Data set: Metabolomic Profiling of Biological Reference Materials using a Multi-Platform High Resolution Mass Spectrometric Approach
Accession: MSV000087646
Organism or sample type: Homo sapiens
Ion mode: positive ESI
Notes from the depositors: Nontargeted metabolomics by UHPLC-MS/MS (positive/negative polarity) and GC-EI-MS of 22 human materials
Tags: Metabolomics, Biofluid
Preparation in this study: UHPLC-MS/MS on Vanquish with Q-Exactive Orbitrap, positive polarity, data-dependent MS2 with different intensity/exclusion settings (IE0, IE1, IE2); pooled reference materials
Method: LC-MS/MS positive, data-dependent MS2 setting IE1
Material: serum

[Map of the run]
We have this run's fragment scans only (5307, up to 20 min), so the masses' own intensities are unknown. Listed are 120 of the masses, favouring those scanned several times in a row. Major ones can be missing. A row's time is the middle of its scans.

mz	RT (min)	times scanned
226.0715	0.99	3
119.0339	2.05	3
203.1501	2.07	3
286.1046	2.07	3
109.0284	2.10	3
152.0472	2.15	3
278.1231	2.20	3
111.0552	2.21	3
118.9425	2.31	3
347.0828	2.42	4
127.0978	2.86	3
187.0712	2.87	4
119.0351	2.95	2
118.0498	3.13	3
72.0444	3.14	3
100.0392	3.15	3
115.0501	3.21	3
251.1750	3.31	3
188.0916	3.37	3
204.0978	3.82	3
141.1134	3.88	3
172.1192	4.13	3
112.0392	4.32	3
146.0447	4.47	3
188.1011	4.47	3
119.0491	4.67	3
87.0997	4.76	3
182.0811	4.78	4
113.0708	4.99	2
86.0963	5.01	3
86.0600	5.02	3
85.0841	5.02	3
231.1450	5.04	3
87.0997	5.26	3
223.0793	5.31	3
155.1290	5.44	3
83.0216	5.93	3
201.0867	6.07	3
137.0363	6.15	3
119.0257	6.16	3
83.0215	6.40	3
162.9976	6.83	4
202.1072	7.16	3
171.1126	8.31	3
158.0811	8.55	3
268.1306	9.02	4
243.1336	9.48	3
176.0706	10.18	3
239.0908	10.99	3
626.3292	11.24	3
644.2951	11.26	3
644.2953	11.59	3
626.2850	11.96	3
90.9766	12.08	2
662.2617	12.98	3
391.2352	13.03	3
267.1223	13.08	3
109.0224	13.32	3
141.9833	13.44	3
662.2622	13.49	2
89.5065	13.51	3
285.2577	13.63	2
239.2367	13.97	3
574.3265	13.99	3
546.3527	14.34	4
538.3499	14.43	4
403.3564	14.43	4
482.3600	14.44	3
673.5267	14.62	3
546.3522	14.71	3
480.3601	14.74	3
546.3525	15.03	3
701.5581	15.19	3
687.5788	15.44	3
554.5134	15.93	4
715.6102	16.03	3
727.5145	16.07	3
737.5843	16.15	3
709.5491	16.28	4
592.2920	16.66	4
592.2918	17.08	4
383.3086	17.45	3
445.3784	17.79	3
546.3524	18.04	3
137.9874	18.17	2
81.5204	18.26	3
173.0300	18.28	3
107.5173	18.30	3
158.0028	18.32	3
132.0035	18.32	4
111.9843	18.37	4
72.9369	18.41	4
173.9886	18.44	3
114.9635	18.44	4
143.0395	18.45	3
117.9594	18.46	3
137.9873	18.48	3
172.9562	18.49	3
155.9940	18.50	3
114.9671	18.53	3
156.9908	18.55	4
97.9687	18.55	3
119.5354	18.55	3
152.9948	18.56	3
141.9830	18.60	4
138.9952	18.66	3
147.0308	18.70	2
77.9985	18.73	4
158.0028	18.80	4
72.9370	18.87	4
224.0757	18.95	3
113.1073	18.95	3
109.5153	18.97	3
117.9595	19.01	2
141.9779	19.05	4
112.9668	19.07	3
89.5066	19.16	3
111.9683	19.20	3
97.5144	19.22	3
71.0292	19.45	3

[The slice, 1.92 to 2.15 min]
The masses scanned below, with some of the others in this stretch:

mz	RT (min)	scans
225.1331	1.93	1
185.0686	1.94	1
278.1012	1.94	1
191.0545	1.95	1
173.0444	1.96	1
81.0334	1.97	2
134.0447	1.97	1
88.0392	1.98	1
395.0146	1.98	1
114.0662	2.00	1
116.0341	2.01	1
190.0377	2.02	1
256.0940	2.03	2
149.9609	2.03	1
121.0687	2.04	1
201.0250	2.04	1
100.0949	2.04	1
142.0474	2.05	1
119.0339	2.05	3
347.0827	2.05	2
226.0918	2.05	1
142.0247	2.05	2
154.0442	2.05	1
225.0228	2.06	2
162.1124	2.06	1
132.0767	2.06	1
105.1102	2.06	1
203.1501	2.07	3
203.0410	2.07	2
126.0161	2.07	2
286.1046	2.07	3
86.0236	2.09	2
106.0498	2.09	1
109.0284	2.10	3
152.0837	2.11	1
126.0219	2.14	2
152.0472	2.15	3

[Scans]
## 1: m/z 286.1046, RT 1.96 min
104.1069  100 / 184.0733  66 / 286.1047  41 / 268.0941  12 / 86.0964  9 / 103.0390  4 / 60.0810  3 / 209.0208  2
Composition C9H21NO7P+; not identified further. Confidence 0.99.
Possible structures (probability):
alpha-lysophosphatidylcholine, C[N+](C)(C)CCOP(=O)(O)OCC(CO)OC=O as [M+H]+ (0.23)
C[N+](C)(C)CCOP(=O)([O-])OCC(O)COC=O as [M+H]+ (in silico) (0.14)
something else (0.63)
Annotated peaks:
86.0964: C5H12N+
104.1069: C5H14NO+
184.0733: C5H15NO4P+
268.0941: C9H19NO6P+ (H2O lost)
286.1047: C9H21NO7P+ precursor

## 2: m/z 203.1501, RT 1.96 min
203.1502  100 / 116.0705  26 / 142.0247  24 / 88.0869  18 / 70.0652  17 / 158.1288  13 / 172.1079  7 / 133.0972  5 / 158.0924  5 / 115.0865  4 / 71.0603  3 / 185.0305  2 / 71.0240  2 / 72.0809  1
[M+H]+ of C8H18N4O2; probably Symmetric dimethylarginine, CN=C(NC)NCCCC(N)C(=O)O or a near isomer. Confidence 0.70. Class: Carboxylic acids and derivatives.
Possible structures for C8H18N4O2 [M+H]+ (probability):
Symmetric dimethylarginine, CN=C(NC)NCCCC(N)C(=O)O (0.37)
CN(C)C(N)=NC(CCCN)C(=O)O (0.08)
something else (0.55)
Annotated peaks:
70.0652: C4H8N+
71.0240: C2H3N2O+
71.0603: C3H7N2+
72.0809: C4H10N+
88.0869: C3H10N3+
115.0865: C5H11N2O+ (C3H8N2O lost)
116.0705: C5H10NO2+ (C3H9N3 lost)
133.0972: C5H13N2O2+ (C3H6N2 lost)
158.0924: C6H12N3O2+ (C2H7N lost)
158.1288: C7H16N3O+ (CH3NO lost)
172.1079: C7H14N3O2+ (CH5N lost)
203.1502: C8H19N4O2+ precursor

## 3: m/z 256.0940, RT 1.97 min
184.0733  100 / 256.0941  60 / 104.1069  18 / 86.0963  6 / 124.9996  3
Tentative composition C8H19NO6P+. Confidence 0.74.
Possible structures (probability):
C[N+](C)(C)CCOP(=O)([O-])OCC(=O)CO as [M+H]+ (in silico) (0.11)
C[N+](C)(C)CCOP(=O)(O)OCCOC=O as [M+H]+ (0.03)
something else (0.86)
Annotated peaks:
86.0963: C5H12N+
104.1069: C5H14NO+
184.0733: C5H15NO4P+ (C3H4O2 lost)
256.0941: C8H19NO6P+ precursor

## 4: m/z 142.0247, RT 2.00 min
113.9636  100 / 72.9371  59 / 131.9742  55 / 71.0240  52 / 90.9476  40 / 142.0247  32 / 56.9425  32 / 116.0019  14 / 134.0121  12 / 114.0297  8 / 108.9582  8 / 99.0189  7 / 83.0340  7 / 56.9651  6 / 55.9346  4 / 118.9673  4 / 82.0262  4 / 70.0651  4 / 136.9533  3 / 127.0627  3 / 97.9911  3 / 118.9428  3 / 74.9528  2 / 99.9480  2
Likely inorganic or metal-containing ion. Confidence 0.80.

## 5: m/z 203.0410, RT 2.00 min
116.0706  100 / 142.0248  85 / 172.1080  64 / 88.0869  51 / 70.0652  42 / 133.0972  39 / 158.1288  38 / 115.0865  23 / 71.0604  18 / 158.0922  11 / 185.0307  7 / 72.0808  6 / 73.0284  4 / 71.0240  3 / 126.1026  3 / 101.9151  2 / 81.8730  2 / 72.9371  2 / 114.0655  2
Composition C5H7N4O5+; not identified further. Another ion of the same compound would help confirm this.

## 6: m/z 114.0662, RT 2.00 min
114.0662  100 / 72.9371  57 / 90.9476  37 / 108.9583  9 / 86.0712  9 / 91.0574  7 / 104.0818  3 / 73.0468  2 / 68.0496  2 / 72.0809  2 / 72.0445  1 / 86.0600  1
Composition C4H8N3O+; not identified further. A better scan would help confirm this.

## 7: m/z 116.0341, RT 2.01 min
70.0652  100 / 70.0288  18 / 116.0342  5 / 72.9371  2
Composition C4H6NO3+; not identified further. Another ion of the same compound would help confirm this. Some main peaks are unassigned, so the spectrum may be mixed.

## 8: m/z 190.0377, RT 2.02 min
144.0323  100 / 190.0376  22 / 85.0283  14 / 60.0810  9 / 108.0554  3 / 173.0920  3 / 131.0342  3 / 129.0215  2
Losses from the precursor: CH2O2 to 144.0323. Tentative formulas, best first: C6H9ClN3O2+ 0.52. The first would be C6H8ClN3O2 as [M+H]+. Under C6H9ClN3O2+: assigned product ions: 144.0323 C5H7ClN3+, 85.0283 C4H5O2+.

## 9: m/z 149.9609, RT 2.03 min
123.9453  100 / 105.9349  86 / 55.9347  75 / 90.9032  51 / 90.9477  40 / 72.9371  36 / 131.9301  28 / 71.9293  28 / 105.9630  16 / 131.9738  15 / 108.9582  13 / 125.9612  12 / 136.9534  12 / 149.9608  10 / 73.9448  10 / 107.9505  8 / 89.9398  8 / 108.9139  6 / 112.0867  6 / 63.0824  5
Likely inorganic or metal-containing ion. Confidence 0.80.

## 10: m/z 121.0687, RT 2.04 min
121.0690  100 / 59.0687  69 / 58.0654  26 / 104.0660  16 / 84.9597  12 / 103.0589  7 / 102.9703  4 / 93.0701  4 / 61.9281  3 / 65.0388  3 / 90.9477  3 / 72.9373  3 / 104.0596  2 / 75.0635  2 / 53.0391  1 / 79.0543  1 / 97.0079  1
Composition C4H10NO3+; not identified further. The selected precursor is its M+1 isotope peak.

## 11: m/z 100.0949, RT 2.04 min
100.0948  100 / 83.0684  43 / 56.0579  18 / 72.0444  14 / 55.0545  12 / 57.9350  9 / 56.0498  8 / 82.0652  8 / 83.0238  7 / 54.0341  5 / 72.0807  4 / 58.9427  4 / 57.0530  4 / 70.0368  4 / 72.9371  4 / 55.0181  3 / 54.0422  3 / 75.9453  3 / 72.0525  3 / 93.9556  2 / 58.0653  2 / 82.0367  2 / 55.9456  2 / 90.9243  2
Composition C5H11N2+; not identified further. The selected precursor is its M+1 isotope peak.

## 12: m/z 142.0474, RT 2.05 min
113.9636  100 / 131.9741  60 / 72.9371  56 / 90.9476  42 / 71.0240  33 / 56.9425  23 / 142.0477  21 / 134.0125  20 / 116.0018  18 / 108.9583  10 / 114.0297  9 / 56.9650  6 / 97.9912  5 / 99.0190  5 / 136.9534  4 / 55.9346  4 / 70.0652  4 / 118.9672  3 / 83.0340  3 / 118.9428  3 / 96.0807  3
Composition C4H9NNaO3+; not identified further. Another ion of the same compound would help confirm this. Some main peaks are unassigned, so the spectrum may be mixed.

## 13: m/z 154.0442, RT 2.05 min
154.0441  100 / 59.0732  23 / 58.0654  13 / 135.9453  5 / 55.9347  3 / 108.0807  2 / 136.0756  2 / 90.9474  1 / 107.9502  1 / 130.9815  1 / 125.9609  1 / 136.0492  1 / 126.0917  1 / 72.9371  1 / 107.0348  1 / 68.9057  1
Not annotated.

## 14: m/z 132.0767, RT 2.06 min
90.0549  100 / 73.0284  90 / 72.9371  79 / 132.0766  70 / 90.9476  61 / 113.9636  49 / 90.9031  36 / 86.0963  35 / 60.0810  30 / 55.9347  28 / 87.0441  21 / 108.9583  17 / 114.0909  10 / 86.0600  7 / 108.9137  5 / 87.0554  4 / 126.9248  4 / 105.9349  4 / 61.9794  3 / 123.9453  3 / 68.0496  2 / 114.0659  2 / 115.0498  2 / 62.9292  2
[M+H]+ of C4H9N3O2, probably Creatine, CN(CC(=O)O)C(=N)N.

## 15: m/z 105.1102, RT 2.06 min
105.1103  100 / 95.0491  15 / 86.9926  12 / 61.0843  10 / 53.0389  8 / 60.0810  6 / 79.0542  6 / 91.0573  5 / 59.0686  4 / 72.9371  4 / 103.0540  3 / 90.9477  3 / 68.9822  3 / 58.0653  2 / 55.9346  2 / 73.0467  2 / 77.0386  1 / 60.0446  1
Tentative composition C5H14NO+. The selected precursor is its M+1 isotope peak.

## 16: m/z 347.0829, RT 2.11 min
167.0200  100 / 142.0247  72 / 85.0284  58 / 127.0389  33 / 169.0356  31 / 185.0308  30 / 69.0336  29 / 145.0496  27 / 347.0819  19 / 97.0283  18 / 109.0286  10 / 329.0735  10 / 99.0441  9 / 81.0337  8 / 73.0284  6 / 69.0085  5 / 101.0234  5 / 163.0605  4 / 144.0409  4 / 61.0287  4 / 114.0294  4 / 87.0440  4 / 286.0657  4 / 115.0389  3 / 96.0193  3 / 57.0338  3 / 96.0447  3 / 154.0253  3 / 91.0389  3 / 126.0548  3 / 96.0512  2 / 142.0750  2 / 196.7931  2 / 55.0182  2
C11H15N4O9+; most likely C11H14N4O9 as [M+H]+. No structure assigned. Confidence 0.81.
Annotated peaks:
69.0085: C2HN2O+
69.0336: C4H5O+
73.0284: C3H5O2+
81.0337: C5H5O+
85.0284: C4H5O2+
97.0283: C5H5O2+
99.0441: C5H7O2+
101.0234: C4H5O3+
109.0286: C6H5O2+
127.0389: C6H7O3+
142.0247: C4H4N3O3+
145.0496: C6H9O4+
167.0200: C5H3N4O3+
169.0356: C5H5N4O3+
185.0308: C5H5N4O4+
329.0735: C11H13N4O8+ (H2O lost)
347.0819: C11H15N4O9+ precursor

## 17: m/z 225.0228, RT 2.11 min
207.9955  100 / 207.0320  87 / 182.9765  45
Tentative composition C5H6N4NaO5+. Confidence 0.54.
Annotated peaks:
207.9955: C5H3N3NaO5+ (NH3 lost)

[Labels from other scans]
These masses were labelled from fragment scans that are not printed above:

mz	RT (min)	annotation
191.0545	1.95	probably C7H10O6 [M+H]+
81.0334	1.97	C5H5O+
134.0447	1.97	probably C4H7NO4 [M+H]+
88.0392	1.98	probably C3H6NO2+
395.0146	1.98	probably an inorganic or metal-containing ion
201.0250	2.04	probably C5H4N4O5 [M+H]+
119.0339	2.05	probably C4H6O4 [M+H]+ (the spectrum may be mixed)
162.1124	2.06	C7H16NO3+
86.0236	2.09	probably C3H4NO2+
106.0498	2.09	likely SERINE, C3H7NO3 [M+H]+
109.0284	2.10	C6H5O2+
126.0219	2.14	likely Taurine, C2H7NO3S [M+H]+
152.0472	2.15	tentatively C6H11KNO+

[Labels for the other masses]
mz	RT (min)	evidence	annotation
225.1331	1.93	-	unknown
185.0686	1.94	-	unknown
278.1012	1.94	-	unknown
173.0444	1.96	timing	probably [M+H-H2O]+ of the molecule that gives 191.0545 (C7H10O6)
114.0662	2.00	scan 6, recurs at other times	probably C4H8N3O+ (perhaps background, or a peak's tail)
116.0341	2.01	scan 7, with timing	probably [M+H-H2O]+ of the molecule that gives 134.0447 (C4H7NO4)
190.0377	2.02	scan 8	unknown
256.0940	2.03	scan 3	tentatively C8H19NO6P+
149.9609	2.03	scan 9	probably an inorganic or metal-containing ion
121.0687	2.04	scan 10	perhaps an isotope peak of C4H10NO3+
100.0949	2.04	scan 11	perhaps an isotope peak of C5H11N2+
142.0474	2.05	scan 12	probably C4H9NNaO3+ (the spectrum may be mixed)
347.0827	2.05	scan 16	probably C11H14N4O9 [M+H]+
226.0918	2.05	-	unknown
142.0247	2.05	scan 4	probably an inorganic or metal-containing ion
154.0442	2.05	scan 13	unknown
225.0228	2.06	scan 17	tentatively C5H6N4NaO5+
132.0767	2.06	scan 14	likely Creatine, C4H9N3O2 [M+H]+
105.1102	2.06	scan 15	perhaps an isotope peak of C5H14NO+
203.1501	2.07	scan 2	likely Symmetric dimethylarginine or an isomer, C8H18N4O2 [M+H]+
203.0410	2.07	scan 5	probably C5H7N4O5+
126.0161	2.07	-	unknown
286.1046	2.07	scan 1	C9H21NO7P+
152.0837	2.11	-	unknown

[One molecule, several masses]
- At 1.95 min, 2 masses probably come from one molecule, C7H10O6: 191.0545 [M+H]+ and 173.0444 [M+H-H2O]+.
- At 1.97 min, 2 masses probably come from one molecule, C4H7NO4: 134.0447 [M+H]+ and 116.0341 [M+H-H2O]+.